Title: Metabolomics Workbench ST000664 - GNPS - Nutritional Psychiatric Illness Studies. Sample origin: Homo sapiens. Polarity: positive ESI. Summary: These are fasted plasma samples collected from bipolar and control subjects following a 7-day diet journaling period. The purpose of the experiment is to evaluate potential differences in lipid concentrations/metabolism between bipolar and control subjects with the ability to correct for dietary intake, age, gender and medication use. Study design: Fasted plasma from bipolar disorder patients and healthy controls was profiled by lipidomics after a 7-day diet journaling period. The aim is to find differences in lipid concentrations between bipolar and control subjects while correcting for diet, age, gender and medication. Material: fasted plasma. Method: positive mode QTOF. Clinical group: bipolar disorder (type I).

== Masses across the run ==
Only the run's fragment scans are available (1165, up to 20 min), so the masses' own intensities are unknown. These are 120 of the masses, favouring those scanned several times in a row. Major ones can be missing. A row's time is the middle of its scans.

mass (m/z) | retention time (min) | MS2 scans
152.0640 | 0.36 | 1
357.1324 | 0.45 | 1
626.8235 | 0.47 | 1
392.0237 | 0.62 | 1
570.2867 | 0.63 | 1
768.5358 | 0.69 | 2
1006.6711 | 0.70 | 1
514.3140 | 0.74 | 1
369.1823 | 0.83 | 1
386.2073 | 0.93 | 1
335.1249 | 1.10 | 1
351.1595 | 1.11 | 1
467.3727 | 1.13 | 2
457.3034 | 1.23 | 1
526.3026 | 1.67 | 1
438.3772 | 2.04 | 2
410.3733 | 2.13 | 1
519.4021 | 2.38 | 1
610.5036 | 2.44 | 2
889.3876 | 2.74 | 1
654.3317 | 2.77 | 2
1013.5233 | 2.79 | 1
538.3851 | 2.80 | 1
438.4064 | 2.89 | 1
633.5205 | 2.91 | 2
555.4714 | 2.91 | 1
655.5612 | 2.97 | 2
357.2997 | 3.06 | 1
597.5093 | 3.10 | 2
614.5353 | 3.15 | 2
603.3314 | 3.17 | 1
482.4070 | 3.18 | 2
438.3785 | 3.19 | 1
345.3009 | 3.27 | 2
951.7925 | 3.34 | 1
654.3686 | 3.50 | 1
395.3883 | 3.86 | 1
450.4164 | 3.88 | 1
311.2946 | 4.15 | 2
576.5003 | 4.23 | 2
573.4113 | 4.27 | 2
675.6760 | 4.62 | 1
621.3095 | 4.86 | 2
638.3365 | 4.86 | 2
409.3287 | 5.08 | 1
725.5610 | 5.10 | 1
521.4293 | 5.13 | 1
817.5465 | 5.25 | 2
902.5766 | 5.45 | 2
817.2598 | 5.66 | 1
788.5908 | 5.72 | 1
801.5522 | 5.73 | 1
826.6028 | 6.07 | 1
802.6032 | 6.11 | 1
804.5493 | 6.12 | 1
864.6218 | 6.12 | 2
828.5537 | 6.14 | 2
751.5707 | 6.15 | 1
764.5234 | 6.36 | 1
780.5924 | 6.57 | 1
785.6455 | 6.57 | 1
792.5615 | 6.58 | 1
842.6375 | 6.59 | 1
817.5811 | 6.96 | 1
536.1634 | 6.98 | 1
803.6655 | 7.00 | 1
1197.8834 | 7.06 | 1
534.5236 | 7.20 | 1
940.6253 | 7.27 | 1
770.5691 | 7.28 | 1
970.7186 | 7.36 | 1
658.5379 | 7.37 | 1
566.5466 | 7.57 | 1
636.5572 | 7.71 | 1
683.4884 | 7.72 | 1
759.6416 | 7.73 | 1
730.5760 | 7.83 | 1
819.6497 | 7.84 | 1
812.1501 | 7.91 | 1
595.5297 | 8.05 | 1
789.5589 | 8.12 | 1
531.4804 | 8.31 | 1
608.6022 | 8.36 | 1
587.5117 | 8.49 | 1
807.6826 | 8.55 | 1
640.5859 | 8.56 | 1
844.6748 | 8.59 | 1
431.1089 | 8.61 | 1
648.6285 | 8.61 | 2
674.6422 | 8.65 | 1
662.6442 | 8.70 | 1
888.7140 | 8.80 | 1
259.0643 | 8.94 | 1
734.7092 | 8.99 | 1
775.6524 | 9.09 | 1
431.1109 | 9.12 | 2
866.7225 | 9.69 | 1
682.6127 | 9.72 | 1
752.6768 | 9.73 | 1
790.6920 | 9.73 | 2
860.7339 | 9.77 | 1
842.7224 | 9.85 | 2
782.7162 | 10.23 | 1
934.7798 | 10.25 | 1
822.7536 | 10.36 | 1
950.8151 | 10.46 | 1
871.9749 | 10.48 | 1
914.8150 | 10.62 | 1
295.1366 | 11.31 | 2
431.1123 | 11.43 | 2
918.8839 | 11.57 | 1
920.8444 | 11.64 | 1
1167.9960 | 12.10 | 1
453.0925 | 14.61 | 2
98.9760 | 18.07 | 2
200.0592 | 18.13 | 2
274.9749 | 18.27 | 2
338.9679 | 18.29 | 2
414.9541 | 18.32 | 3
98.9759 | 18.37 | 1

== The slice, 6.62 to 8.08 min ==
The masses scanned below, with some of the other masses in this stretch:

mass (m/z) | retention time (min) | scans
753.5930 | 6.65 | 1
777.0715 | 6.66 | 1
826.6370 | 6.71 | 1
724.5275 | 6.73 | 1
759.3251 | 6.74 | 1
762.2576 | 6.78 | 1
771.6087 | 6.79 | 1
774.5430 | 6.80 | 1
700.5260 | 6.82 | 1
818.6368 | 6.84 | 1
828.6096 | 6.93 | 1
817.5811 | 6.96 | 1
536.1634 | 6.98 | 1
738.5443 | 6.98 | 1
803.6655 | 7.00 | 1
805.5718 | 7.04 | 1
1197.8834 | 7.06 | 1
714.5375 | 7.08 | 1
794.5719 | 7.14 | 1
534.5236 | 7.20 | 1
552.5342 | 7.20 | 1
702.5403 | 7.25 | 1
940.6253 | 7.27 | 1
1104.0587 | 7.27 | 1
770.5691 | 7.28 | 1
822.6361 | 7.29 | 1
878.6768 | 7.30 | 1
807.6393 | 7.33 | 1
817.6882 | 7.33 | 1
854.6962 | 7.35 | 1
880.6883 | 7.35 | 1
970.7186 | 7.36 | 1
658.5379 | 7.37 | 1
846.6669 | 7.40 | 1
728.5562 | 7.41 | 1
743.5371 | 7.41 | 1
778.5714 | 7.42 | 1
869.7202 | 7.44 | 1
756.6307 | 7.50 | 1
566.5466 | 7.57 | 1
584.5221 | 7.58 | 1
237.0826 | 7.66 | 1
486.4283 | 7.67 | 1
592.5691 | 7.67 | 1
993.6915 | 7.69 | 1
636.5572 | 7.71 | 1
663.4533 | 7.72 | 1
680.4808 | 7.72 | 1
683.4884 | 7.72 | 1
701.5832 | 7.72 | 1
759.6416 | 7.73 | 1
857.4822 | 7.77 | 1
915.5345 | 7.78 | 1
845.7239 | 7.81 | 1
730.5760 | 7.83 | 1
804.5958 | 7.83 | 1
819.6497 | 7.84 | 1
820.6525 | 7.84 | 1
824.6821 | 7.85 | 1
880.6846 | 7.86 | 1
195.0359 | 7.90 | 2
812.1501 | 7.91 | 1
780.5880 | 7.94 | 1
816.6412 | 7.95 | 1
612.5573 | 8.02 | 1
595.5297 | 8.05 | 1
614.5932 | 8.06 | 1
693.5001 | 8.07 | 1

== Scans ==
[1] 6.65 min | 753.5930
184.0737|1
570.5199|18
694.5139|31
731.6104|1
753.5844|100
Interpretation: Probably SM 36:1;O2, C41H83N2O6P, as [M+Na]+.
Peak formulas, by exact mass:
694.5139 = C38H74NNaO6P+
753.5844 = C41H83N2NaO6P+ precursor

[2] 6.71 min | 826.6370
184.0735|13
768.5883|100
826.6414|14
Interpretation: Tentative composition C47H89NO8P+.
Peak formulas, by exact mass:
184.0735 = C5H15NO4P+
768.5883 = C44H83NO7P+
826.6414 = C47H89NO8P+ precursor

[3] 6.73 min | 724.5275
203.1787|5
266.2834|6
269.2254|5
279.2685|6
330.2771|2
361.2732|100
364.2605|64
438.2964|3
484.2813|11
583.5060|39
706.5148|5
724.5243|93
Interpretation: A weak lead: PE O-36:5, C41H74NO7P, [M+H]+.
Peak formulas, by exact mass:
203.1787 = C15H23+
266.2834 = C18H36N+
269.2254 = C20H29+
279.2685 = C19H35O+
361.2732 = C23H37O3+
364.2605 = C18H39NO4P+
484.2813 = C25H43NO6P+
583.5060 = C39H67O3+
706.5148 = C41H73NO6P+
724.5243 = C41H75NO7P+ precursor

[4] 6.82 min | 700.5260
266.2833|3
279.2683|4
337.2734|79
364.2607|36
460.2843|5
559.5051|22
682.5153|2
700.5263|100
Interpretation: A weak lead: PE O-34:3, C39H74NO7P, [M+H]+.
Peak formulas, by exact mass:
279.2683 = C19H35O+
337.2734 = C21H37O3+
364.2607 = C18H39NO4P+
460.2843 = C23H43NO6P+
559.5051 = C37H67O3+
700.5263 = C39H75NO7P+ precursor

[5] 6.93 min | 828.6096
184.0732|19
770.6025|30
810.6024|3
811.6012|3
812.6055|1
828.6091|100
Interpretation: A weak lead: PC 38:3;O, C46H86NO9P, [M+H]+.
Peak formulas, by exact mass:
184.0732 = C5H15NO4P+
770.6025 = C44H85NO7P+
810.6024 = C46H85NO8P+
828.6091 = C46H87NO9P+ precursor

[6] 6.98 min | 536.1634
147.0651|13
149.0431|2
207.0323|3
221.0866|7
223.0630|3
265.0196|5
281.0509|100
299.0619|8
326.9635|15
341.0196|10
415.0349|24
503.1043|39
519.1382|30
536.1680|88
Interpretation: Likely siloxane background ion.

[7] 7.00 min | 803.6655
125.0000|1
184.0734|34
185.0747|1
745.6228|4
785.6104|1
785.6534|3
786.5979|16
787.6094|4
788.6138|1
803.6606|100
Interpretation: C45H92N2O7P+; most likely C45H91N2O7P as [M+H]+. No structure assigned.
Peak formulas, by exact mass:
184.0734 = C5H15NO4P+
745.6228 = C42H86N2O6P+
785.6534 = C45H90N2O6P+
803.6606 = C45H92N2O7P+ precursor

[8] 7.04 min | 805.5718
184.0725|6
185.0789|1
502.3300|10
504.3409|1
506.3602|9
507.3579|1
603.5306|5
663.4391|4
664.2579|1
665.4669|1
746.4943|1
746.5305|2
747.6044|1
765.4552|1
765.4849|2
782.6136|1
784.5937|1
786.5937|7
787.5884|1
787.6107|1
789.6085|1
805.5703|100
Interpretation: Tentative composition C42H82N2O10P+. Another ion of the same compound would help confirm this.
Peak formulas, by exact mass:
184.0725 = C5H15NO4P+
502.3300 = C26H49NO6P+
506.3602 = C26H53NO6P+
507.3579 = C25H52N2O6P+
663.4391 = C33H64N2O9P+
746.4943 = C39H73NO10P+
746.5305 = C40H77NO9P+
805.5703 = C42H82N2O10P+ precursor

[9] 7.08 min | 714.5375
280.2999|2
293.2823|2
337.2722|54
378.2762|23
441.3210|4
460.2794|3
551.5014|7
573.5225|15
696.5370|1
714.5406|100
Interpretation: Tentative composition C40H77NO7P+.
Peak formulas, by exact mass:
280.2999 = C19H38N+
337.2722 = C21H37O3+
378.2762 = C19H41NO4P+
551.5014 = C35H67O4+
573.5225 = C38H69O3+
714.5406 = C40H77NO7P+ precursor

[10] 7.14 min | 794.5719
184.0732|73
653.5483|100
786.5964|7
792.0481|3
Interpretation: Tentative composition C45H81NO8P+.

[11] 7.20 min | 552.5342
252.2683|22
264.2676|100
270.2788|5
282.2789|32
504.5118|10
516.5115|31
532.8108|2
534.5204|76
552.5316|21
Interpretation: Level 3: Cer 18:1;O2/17:0 | C35H69NO3 | [M+H]+.
Peak formulas, by exact mass:
252.2683 = C17H34N+
264.2676 = C18H34N+
270.2788 = C17H36NO+
282.2789 = C18H36NO+
504.5118 = C34H66NO+
516.5115 = C35H66NO+
552.5316 = C35H70NO3+ precursor

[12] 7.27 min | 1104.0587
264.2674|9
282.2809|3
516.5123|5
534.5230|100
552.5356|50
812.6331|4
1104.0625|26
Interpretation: Comes out with scan 11, and the two masses fit one molecule, C35H69NO3, as [M+H]+ there and [2M+H]+ here. So this ion is probably C70H139N2O6+.

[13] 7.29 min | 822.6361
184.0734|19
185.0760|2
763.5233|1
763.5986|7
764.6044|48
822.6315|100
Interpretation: Probably PC O-40:5, C48H88NO7P, as [M+H]+.
Peak formulas, by exact mass:
184.0734 = C5H15NO4P+
763.5986 = C46H84O6P+
764.6044 = C46H85O6P+•
822.6315 = C48H89NO7P+ precursor

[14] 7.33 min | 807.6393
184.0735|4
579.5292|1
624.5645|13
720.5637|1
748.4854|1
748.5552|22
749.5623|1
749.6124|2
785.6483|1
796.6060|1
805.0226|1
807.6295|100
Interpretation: The ion is C45H89N2NaO6P+.

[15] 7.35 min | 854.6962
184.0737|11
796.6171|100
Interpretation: Tentative composition C50H97NO7P+. Another ion of the same compound would help confirm this.
Peak formulas, by exact mass:
184.0737 = C5H15NO4P+
796.6171 = C46H87NO7P+

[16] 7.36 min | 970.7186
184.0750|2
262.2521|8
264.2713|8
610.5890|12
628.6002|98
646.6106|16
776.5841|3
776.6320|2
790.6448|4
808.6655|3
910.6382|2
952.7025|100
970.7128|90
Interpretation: The ion is C54H100NO13+.
Peak formulas, by exact mass:
262.2521 = C18H32N+
646.6106 = C42H80NO3+
790.6448 = C44H88NO10+
970.7128 = C54H100NO13+ precursor

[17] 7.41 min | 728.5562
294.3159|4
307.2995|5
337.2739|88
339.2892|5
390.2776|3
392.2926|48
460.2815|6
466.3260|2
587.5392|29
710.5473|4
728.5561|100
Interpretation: A weak lead: PE O-36:3, C41H78NO7P, [M+H]+.
Peak formulas, by exact mass:
294.3159 = C20H40N+
307.2995 = C21H39O+
337.2739 = C21H37O3+
339.2892 = C21H39O3+
460.2815 = C23H43NO6P+
587.5392 = C39H71O3+
710.5473 = C41H77NO6P+
728.5561 = C41H79NO7P+ precursor

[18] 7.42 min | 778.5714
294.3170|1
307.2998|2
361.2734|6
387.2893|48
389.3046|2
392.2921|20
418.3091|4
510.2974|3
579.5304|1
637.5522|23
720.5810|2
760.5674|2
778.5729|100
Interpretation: A weak lead: PE O-40:6, C45H80NO7P, [M+H]+.
Peak formulas, by exact mass:
361.2734 = C23H37O3+
387.2893 = C25H39O3+
389.3046 = C25H41O3+
392.2921 = C20H43NO4P+
510.2974 = C27H45NO6P+
760.5674 = C45H79NO6P+
778.5729 = C45H81NO7P+ precursor

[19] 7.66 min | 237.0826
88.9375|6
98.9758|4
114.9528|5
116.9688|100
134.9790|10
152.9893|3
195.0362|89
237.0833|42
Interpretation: Likely inorganic or metal-containing ion.

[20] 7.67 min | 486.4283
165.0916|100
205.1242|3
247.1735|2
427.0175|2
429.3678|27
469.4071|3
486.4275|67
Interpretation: Tentative composition C32H56NO2+. A better scan would help confirm this.
Peak formulas, by exact mass:
165.0916 = C10H13O2+
486.4275 = C32H56NO2+ precursor

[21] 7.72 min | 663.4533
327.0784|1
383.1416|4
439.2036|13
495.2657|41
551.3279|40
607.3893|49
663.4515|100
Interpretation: Level 2: Tris(2,4-di-tert-butylphenyl)phosphate | C42H63O4P | [M+H]+ | CC(C)(C)c1ccc(OP(=O)(Oc2ccc(C(C)(C)C)cc2C(C)(C)C)Oc2ccc(C(C)(C)C)cc2C(C)(C)C)c(C(C)(C)C)c1.
Peak formulas, by exact mass:
383.1416 = C22H24O4P+
439.2036 = C26H32O4P+
495.2657 = C30H40O4P+
551.3279 = C34H48O4P+
607.3893 = C38H56O4P+
663.4515 = C42H64O4P+ precursor

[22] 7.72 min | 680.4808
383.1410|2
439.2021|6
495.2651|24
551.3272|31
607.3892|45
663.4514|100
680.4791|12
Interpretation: Elutes with scan 21, and the two masses fit one molecule, C42H63O4P, as [M+H]+ there and [M+NH4]+ here. Likely Tris(2,4-di-tert-butylphenyl)phosphate, CC(C)(C)c1ccc(OP(=O)(Oc2ccc(C(C)(C)C)cc2C(C)(C)C)Oc2ccc(C(C)(C)C)cc2C(C)(C)C)c(C(C)(C)C)c1 or a close isomer (C42H63O4P, [M+NH4]+). Likely class: Organic phosphoric acids and derivatives.
Possible structures for C42H63O4P [M+NH4]+ (probability):
Tris(2,4-di-tert-butylphenyl)phosphate, CC(C)(C)c1ccc(OP(=O)(Oc2ccc(C(C)(C)C)cc2C(C)(C)C)Oc2ccc(C(C)(C)C)cc2C(C)(C)C)c(C(C)(C)C)c1: 0.41
tris(3,5-ditert-butylphenyl) phosphate, CC(C)(C)c1cc(OP(=O)(Oc2cc(C(C)(C)C)cc(C(C)(C)C)c2)Oc2cc(C(C)(C)C)cc(C(C)(C)C)c2)cc(C(C)(C)C)c1: 0.04
something else: 0.55
Peak formulas, by exact mass:
439.2021 = C26H32O4P+
495.2651 = C30H40O4P+
551.3272 = C34H48O4P+
607.3892 = C38H56O4P+
663.4514 = C42H64O4P+
680.4791 = C42H67NO4P+ precursor

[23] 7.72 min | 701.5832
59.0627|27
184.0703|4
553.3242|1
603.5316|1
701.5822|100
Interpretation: Tentative composition C43H77N2O5+. Another ion of the same compound would help confirm this.

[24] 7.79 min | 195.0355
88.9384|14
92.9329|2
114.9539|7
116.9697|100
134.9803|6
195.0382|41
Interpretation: Likely inorganic or metal-containing ion.

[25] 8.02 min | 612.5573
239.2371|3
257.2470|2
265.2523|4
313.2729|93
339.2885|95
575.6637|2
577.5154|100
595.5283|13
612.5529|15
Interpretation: Lipid: DG 16:0_18:1 (C37H70O5, [M+NH4]+). Chain lengths come from the fragments; sn-positions and double-bond positions are open.
Peak formulas, by exact mass:
265.2523 = C18H33O+
313.2729 = C19H37O3+
339.2885 = C21H39O3+
595.5283 = C37H71O5+
612.5529 = C37H74NO5+ precursor

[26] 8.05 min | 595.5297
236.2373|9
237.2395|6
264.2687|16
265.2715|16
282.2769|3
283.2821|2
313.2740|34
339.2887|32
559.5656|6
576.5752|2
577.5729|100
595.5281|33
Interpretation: Comes out with scan 25, and the two masses fit one molecule, C37H70O5, as [M+NH4]+ there and [M+H]+ here. The ion is then C37H71O5+.

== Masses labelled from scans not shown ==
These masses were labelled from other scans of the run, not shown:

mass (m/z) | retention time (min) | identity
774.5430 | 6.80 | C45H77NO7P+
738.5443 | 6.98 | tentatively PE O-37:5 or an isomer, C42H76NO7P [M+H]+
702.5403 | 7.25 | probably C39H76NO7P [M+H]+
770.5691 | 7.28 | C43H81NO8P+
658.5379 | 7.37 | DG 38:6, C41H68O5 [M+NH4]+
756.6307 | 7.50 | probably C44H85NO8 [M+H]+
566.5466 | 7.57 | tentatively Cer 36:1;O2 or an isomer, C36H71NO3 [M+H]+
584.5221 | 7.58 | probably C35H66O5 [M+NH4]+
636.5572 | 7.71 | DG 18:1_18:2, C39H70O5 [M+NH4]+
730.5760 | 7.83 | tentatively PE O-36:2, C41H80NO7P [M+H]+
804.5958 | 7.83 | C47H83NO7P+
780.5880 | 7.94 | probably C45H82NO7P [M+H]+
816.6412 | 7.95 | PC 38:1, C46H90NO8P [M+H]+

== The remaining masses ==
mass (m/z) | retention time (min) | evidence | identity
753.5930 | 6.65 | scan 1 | likely SM 36:1;O2, C41H83N2O6P [M+Na]+
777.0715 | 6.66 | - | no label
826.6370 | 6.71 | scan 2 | tentatively C47H89NO8P+
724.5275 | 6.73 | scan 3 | tentatively PE O-36:5, C41H74NO7P [M+H]+
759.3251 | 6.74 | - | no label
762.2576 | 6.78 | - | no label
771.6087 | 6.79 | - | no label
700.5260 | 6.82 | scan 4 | tentatively PE O-34:3, C39H74NO7P [M+H]+
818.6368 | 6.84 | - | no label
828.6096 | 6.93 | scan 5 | tentatively PC 38:3;O, C46H86NO9P [M+H]+
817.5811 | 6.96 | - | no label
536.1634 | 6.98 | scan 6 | probably a siloxane background ion
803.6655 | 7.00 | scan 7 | probably C45H91N2O7P [M+H]+
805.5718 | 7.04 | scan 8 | tentatively C42H82N2O10P+
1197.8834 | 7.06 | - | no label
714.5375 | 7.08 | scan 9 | tentatively C40H77NO7P+
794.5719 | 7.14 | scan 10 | tentatively C45H81NO8P+
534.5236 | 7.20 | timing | probably [M+H-H2O]+ of the molecule that gives 552.5342 (Cer 18:1;O2/17:0)
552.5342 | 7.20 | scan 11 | Cer 18:1;O2/17:0, C35H69NO3 [M+H]+
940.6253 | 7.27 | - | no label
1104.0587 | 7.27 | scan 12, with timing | probably [2M+H]+ of the molecule that gives 552.5342 (Cer 18:1;O2/17:0)
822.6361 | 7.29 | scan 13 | likely PC O-40:5, C48H88NO7P [M+H]+
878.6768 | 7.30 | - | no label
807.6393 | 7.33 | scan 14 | probably C45H89N2NaO6P+
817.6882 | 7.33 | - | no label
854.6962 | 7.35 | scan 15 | tentatively C50H97NO7P+
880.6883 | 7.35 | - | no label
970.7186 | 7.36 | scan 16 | C54H100NO13+
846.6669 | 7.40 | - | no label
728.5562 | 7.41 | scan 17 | tentatively PE O-36:3, C41H78NO7P [M+H]+
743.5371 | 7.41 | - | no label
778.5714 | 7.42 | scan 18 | tentatively PE O-40:6, C45H80NO7P [M+H]+
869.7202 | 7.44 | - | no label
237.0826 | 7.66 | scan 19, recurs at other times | probably an inorganic or metal-containing ion (perhaps background, or a peak's tail)
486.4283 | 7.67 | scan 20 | tentatively C32H56NO2+
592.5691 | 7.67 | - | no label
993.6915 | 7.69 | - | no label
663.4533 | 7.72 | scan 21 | putatively Tris(2,4-di-tert-butylphenyl)phosphate, C42H63O4P [M+H]+, usually a lab contaminant
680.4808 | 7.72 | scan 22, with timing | probably [M+NH4]+ of the molecule that gives 663.4533 (putatively Tris(2,4-di-tert-butylphenyl)phosphate), usually a lab contaminant
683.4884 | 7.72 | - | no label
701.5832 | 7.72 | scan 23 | tentatively C43H77N2O5+
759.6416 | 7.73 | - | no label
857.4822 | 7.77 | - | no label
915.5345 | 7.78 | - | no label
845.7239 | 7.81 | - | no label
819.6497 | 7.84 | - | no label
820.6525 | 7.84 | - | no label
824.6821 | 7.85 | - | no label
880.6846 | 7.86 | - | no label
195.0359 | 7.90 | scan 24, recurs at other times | probably an inorganic or metal-containing ion (perhaps background, or a peak's tail)
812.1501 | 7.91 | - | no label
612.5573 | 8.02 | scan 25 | DG 16:0_18:1, C37H70O5 [M+NH4]+
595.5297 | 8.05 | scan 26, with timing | probably [M+H]+ of the molecule that gives 612.5573 (DG 16:0_18:1)
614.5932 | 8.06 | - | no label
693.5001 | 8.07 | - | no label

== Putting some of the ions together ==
- At 7.20 min, 3 masses probably come from one molecule, Cer 18:1;O2/17:0 (C35H69NO3): 552.5342 [M+H]+, 534.5236 [M+H-H2O]+ and 1104.0587 [2M+H]+.
- At 7.72 min, 2 masses probably come from one molecule, putatively Tris(2,4-di-tert-butylphenyl)phosphate (C42H63O4P), usually a lab contaminant: 663.4533 [M+H]+ and 680.4808 [M+NH4]+.
- At 8.02 min, 2 masses probably come from one molecule, DG 16:0_18:1 (C37H70O5): 612.5573 [M+NH4]+ and 595.5297 [M+H]+.